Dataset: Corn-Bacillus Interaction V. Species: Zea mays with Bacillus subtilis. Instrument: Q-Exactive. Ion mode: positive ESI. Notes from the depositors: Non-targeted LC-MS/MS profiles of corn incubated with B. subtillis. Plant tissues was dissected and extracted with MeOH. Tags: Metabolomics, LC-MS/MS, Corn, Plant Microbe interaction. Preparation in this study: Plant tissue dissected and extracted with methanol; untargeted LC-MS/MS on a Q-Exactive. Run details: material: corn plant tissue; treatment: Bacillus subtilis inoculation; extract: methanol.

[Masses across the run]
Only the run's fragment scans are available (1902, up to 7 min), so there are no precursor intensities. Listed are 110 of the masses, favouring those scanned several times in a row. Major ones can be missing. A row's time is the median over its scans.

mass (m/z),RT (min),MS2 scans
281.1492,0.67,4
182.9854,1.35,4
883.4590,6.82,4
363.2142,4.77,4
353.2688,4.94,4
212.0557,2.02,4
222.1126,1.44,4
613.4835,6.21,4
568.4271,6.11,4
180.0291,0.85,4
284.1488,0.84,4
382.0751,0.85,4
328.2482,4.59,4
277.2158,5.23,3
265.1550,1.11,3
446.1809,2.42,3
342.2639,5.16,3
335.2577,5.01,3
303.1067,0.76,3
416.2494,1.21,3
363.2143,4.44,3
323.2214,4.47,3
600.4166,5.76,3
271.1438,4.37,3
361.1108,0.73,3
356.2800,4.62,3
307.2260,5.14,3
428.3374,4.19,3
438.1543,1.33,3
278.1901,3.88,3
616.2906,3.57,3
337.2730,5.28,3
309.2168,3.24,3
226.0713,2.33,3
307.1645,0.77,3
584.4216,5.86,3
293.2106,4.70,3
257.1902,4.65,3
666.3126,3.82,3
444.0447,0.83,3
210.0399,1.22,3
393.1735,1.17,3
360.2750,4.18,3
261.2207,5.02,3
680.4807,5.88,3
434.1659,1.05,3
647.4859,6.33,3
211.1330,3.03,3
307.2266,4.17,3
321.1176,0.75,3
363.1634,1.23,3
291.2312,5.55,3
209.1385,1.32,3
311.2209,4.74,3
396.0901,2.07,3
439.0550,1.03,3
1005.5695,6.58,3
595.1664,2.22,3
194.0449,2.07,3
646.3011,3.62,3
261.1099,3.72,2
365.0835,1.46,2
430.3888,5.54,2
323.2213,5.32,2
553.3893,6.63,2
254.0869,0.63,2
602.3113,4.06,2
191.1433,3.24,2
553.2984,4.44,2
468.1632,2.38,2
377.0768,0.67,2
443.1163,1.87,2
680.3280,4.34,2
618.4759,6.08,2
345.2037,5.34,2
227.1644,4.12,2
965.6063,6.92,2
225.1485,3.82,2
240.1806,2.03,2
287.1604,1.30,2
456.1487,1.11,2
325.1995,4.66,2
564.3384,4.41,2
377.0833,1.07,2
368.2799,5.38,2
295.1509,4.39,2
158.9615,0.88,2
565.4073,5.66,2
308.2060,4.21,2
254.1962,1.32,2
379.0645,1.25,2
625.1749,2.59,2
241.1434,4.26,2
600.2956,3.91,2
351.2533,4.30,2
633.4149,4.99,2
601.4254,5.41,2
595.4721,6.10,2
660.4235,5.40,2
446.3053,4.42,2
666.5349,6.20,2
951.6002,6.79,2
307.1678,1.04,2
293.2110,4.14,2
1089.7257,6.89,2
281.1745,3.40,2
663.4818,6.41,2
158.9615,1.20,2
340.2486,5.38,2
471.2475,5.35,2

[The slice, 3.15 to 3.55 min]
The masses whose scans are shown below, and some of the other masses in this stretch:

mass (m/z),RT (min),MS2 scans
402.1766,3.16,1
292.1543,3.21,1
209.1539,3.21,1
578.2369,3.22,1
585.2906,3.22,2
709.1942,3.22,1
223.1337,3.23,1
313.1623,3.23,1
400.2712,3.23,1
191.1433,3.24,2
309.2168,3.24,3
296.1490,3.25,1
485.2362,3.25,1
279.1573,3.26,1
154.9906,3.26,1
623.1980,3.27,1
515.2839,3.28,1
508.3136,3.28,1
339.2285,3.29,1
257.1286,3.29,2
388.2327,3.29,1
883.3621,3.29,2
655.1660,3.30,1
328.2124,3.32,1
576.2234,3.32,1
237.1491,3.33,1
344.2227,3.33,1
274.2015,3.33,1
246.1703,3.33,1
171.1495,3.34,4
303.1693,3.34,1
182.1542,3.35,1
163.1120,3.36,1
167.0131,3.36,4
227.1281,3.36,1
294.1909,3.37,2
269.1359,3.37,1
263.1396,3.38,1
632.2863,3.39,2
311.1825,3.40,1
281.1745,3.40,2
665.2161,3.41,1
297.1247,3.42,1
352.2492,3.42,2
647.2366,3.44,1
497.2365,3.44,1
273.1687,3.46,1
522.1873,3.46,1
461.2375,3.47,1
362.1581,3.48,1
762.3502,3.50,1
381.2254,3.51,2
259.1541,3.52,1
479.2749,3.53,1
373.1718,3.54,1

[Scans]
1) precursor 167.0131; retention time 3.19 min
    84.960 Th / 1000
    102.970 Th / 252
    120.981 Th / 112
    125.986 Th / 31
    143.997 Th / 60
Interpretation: Reads as inorganic or metal-containing ion.

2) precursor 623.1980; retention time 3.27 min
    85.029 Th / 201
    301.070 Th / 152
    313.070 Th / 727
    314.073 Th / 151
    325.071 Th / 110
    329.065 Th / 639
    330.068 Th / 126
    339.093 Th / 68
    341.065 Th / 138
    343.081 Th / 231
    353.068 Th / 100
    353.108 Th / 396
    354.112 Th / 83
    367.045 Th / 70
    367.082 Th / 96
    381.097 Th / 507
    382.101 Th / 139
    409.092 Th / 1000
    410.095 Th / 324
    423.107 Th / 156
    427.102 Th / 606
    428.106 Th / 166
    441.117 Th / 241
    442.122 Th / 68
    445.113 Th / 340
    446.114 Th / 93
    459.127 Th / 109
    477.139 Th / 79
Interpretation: C29H35O15+; most likely C29H34O15 as [M+H]+. No structure assigned. Class: Flavonoids.
Peak assignments:
85.029: C4H5O2+
301.070: C16H13O6+
313.070: C17H13O6+
325.071: C18H13O6+
329.065: C17H13O7+
339.093: C12H19O11+
341.065: C18H13O7+
343.081: C18H15O7+
353.108: C13H21O11+
367.082: C20H15O7+
381.097: C21H17O7+
427.102: C22H19O9+
441.117: C23H21O9+
445.113: C22H21O10+
459.127: C23H23O10+
477.139: C23H25O11+

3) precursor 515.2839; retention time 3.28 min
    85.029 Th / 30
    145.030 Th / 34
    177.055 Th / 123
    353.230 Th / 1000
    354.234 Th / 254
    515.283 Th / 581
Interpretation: Tentative composition C24H44NaO10+. A better scan would help confirm this.
Peak assignments:
177.055: C10H9O3+
353.230: C18H34NaO5+
515.283: C24H44NaO10+ (precursor)

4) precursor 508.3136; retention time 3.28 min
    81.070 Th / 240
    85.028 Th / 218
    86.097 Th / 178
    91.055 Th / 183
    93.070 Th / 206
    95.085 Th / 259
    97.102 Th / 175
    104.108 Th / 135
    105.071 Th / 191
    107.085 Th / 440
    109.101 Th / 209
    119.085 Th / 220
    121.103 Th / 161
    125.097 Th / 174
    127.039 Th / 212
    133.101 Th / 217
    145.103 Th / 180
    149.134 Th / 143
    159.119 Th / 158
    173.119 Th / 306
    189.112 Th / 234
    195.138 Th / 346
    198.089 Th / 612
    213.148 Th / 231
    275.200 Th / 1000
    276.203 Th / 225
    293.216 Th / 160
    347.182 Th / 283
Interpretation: By mass alone: 119.085 C9H11+, 109.101 C8H13+, 107.085 C8H11+, 104.108 C5H14NO+, 97.102 C7H13+, 95.085 C7H11+, 93.070 C7H9+, 91.055 C7H7+, 86.097 C5H12N+, 85.028 C4H5O2+, 81.070 C6H9+. No confident formula. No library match.

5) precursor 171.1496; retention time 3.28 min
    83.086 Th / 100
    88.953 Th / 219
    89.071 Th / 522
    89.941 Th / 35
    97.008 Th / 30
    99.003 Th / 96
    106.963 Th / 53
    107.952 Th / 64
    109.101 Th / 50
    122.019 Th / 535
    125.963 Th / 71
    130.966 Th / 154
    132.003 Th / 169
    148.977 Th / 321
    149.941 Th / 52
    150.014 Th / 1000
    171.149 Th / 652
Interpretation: Tentative composition C9H19N2O+. This spectrum alone may not be enough to confirm it. Some main peaks are unassigned, so the spectrum may be mixed.

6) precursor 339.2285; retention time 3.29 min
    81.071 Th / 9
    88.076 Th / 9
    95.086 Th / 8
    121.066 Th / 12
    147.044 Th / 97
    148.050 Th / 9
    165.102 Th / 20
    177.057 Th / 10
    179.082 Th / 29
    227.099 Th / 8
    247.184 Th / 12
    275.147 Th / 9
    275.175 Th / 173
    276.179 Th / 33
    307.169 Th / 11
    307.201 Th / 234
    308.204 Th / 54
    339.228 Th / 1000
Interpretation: Tentative composition C21H32NaO2+. Another ion of the same compound would help confirm this.

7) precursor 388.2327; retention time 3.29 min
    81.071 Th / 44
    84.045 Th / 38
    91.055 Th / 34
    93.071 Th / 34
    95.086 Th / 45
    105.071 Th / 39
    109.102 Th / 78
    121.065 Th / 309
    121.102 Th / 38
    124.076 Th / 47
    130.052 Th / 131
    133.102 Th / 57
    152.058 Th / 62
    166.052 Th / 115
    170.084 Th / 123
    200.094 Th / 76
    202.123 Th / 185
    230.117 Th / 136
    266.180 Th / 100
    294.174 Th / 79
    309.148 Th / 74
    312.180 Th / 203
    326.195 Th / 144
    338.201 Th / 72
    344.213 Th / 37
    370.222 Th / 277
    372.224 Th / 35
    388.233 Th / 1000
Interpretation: Precursor loses H2O to 370.222. By mass alone: 124.076 C7H10NO+, 105.071 C8H9+, 95.086 C7H11+, 93.071 C7H9+, 91.055 C7H7+, 84.045 C4H6NO+, 81.071 C6H9+. No confident formula. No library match.

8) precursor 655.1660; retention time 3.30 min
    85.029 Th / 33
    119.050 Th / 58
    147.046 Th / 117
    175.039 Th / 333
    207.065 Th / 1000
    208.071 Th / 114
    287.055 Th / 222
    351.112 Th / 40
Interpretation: Ion formula C32H31O15+; adduct and structure open. Class: Flavonoids.
Peak assignments:
119.050: C8H7O+
175.039: C10H7O3+
207.065: C11H11O4+
287.055: C15H11O6+

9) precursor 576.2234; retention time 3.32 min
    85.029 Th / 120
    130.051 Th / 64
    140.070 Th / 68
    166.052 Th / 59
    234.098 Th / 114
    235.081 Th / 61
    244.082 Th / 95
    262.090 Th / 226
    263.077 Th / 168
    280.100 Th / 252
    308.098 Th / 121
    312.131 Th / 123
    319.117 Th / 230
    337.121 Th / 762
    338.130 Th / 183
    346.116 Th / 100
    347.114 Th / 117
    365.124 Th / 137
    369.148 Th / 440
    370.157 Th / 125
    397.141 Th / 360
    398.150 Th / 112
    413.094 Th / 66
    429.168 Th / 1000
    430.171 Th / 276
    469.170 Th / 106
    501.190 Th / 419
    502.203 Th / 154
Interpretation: Precursor loses C2H5NO2 to 501.190. By mass alone: 85.029 C4H5O2+. No confident formula. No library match.

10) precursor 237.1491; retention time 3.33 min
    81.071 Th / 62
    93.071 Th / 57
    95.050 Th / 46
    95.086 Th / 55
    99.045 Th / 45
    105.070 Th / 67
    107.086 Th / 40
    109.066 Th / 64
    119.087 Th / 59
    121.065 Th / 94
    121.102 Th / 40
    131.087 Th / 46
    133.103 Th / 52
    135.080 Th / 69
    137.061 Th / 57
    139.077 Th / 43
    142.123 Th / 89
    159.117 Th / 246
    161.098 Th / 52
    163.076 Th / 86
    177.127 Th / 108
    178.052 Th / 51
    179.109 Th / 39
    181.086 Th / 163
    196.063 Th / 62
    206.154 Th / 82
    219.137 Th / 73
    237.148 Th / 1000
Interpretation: C14H21O3+; most likely C14H20O3 as [M+H]+. No structure assigned.
Peak assignments:
81.071: C6H9+
93.071: C7H9+
95.050: C6H7O+
95.086: C7H11+
99.045: C5H7O2+
105.070: C8H9+
107.086: C8H11+
121.065: C8H9O+
135.080: C9H11O+
159.117: C12H15+
163.076: C10H11O2+
177.127: C12H17O+
181.086: C10H13O3+
219.137: C14H19O2+
237.148: C14H21O3+ (precursor)

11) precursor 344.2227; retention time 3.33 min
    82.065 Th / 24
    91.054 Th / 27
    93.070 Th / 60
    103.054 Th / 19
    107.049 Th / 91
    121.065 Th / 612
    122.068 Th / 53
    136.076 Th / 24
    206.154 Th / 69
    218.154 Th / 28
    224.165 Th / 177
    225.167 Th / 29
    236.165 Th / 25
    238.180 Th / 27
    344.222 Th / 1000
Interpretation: Tentative composition C21H30NO3+. A better scan would help confirm this.
Peak assignments:
91.054: C7H7+
93.070: C7H9+
107.049: C7H7O+
121.065: C8H9O+
206.154: C13H20NO+
218.154: C14H20NO+
224.165: C13H22NO2+
236.165: C14H22NO2+
238.180: C14H24NO2+
344.222: C21H30NO3+ (precursor)

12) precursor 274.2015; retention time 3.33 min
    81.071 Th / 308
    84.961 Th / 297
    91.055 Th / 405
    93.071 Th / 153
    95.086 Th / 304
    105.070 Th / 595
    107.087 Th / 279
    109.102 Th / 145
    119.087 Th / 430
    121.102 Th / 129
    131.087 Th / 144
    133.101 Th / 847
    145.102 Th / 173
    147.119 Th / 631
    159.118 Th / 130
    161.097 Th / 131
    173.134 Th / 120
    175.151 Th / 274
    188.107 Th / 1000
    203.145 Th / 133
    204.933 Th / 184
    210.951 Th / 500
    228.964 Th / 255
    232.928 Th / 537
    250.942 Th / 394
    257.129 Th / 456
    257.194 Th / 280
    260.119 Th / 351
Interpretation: Tentative composition C14H28NO4+. A better scan would help confirm this. Some main peaks are unassigned, so the spectrum may be mixed.

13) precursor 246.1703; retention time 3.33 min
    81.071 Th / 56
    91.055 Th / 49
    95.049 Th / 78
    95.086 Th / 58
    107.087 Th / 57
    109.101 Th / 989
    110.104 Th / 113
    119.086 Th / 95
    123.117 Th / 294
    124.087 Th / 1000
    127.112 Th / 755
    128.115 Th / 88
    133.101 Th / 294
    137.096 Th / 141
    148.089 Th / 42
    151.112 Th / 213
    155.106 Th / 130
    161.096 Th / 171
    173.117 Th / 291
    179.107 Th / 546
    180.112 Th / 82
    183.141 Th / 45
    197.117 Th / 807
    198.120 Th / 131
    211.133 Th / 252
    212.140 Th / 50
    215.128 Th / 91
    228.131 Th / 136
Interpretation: C12H24NO4+; most likely C12H20O4 as [M+NH4]+. No structure assigned. Class: Keto acids and derivatives.
Peak assignments:
81.071: C6H9+
91.055: C7H7+
95.049: C6H7O+
95.086: C7H11+
107.087: C8H11+
109.101: C8H13+
119.086: C9H11+
123.117: C9H15+
127.112: C8H15O+
137.096: C9H13O+
151.112: C10H15O+
155.106: C9H15O2+
161.096: C11H13O+
173.117: C9H17O3+
179.107: C11H15O2+
197.117: C11H17O3+
211.133: C12H19O3+
215.128: C11H19O4+

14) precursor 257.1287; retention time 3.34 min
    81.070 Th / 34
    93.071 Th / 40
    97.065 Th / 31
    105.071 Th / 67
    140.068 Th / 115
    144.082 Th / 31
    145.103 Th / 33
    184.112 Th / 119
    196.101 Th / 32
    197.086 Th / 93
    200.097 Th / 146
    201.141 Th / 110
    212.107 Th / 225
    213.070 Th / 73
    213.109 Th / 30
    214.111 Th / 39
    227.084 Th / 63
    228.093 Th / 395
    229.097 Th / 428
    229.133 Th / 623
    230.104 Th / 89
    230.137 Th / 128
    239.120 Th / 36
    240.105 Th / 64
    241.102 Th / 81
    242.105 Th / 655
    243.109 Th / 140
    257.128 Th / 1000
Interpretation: Ion formula C15H17N2O2+; adduct and structure open. A better scan would help confirm this.
Peak assignments:
81.070: C6H9+
93.071: C7H9+
97.065: C6H9O+
184.112: C13H14N+
212.107: C14H14NO+
229.097: C13H13N2O2+
229.133: C14H17N2O+
230.104: C13H14N2O2+•
242.105: C14H14N2O2+•
257.128: C15H17N2O2+ (precursor)

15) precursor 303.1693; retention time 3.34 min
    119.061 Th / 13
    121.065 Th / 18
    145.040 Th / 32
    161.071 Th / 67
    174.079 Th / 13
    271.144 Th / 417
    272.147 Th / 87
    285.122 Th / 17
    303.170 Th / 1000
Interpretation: Precursor loses CH4O to 271.144. Tentative formulas, best first: C17H23N2O3+, score 0.41. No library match.

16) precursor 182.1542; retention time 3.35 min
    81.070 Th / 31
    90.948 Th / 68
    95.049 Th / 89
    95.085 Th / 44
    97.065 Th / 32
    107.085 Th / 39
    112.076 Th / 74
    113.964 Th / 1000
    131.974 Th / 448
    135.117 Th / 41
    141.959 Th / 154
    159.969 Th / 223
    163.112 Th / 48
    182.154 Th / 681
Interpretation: Tentative composition C11H20NO+. Another ion of the same compound would help confirm this. Some main peaks are unassigned, so the spectrum may be mixed.

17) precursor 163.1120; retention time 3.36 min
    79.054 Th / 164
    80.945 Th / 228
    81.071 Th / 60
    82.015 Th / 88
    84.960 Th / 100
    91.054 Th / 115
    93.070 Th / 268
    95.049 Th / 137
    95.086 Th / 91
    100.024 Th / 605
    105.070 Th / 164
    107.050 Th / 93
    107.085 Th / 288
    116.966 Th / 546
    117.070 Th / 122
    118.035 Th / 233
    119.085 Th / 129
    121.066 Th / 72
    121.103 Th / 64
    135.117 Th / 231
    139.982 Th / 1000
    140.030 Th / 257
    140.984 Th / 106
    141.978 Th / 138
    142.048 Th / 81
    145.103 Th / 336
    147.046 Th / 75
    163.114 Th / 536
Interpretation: Precursor loses CO to 135.117, C2H6O to 117.070, C5H8 to 95.049. By mass alone: 135.117 C10H15+, 119.085 C9H11+, 117.070 C9H9+, 107.085 C8H11+, 105.070 C8H9+, 95.086 C7H11+, 93.070 C7H9+, 91.054 C7H7+, 81.071 C6H9+, 79.054 C6H7+. No confident formula. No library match.

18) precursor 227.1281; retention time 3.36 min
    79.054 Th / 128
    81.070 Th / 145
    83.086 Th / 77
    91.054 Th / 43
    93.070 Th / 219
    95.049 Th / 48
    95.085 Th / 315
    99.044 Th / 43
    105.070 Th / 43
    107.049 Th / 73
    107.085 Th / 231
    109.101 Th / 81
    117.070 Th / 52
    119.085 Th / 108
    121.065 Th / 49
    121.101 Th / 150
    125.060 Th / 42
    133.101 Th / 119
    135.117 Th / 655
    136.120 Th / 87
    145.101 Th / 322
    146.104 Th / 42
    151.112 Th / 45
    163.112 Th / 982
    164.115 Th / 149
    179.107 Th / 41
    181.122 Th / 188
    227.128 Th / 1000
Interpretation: C12H19O4+; most likely C12H18O4 as [M+H]+. No structure assigned.
Peak assignments:
79.054: C6H7+
81.070: C6H9+
83.086: C6H11+
91.054: C7H7+
93.070: C7H9+
95.049: C6H7O+
95.085: C7H11+
99.044: C5H7O2+
105.070: C8H9+
107.049: C7H7O+
107.085: C8H11+
109.101: C8H13+
117.070: C9H9+
119.085: C9H11+
121.065: C8H9O+
125.060: C7H9O2+
135.117: C10H15+
145.101: C11H13+
151.112: C10H15O+
163.112: C11H15O+
179.107: C11H15O2+
181.122: C11H17O2+
227.128: C12H19O4+ (precursor)

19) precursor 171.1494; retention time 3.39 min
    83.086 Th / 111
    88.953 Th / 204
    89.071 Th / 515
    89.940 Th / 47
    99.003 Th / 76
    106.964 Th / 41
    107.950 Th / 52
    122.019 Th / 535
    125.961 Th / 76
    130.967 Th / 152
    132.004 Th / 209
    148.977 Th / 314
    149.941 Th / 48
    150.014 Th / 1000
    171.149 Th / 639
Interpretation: Tentative composition C9H19N2O+. This spectrum alone may not be enough to confirm it. Some main peaks are unassigned, so the spectrum may be mixed.

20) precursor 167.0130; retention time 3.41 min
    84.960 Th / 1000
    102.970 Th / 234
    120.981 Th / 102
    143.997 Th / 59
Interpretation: Reads as inorganic or metal-containing ion.

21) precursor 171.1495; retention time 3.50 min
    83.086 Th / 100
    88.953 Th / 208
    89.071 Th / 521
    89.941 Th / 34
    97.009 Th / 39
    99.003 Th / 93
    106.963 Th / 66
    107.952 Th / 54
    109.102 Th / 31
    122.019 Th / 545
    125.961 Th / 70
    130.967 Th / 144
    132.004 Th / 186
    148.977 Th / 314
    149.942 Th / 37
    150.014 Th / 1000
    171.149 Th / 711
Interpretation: Tentative composition C9H19N2O+. This spectrum alone may not be enough to confirm it. Some main peaks are unassigned, so the spectrum may be mixed.

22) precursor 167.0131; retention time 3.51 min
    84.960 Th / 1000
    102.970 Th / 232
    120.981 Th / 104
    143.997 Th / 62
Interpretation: Reads as inorganic or metal-containing ion.

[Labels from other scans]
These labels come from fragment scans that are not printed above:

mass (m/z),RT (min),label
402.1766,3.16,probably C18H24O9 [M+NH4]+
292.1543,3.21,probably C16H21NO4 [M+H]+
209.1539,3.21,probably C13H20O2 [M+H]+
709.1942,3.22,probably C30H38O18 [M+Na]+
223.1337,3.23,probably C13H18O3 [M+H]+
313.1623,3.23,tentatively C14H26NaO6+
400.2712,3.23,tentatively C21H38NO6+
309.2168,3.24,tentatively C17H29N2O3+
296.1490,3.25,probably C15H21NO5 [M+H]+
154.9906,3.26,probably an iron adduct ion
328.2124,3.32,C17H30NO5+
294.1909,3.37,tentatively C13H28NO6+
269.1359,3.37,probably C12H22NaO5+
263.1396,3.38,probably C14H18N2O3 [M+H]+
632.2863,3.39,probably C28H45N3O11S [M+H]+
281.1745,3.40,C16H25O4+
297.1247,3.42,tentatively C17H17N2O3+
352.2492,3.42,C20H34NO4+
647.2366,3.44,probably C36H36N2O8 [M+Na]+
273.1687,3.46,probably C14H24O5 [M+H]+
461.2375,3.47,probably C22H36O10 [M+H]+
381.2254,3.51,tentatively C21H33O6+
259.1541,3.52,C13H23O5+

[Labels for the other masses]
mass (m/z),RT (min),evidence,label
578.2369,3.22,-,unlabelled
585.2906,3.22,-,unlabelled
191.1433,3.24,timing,probably [M+H-H2O]+ of the molecule that gives 209.1539 (C13H20O2)
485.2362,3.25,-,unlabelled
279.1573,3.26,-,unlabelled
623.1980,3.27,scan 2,probably C29H34O15 [M+H]+
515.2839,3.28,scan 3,tentatively C24H44NaO10+
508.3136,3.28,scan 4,unlabelled
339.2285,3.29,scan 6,tentatively C21H32NaO2+
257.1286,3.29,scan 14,probably C15H17N2O2+
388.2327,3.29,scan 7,unlabelled
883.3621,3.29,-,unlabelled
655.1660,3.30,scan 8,C32H31O15+
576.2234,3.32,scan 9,unlabelled
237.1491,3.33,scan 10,probably C14H20O3 [M+H]+
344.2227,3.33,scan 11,tentatively C21H30NO3+
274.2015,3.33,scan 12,tentatively C14H28NO4+ (the spectrum may be mixed)
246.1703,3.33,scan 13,probably C12H20O4 [M+NH4]+
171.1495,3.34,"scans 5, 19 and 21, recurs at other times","tentatively C9H19N2O+ (the spectrum may be mixed) (perhaps background, or a peak's tail)"
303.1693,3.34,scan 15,unlabelled
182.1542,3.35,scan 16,tentatively C11H20NO+ (the spectrum may be mixed)
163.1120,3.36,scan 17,unlabelled
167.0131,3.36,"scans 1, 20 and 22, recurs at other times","probably an inorganic or metal-containing ion (perhaps background, or a peak's tail)"
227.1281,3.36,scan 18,probably C12H18O4 [M+H]+
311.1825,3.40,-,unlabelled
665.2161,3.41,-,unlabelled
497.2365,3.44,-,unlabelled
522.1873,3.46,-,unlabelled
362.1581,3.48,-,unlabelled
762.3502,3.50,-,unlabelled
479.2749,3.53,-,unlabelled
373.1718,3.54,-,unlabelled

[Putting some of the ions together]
- At 3.21 min, 2 masses probably come from one molecule, C13H20O2: 209.1539 [M+H]+ and 191.1433 [M+H-H2O]+.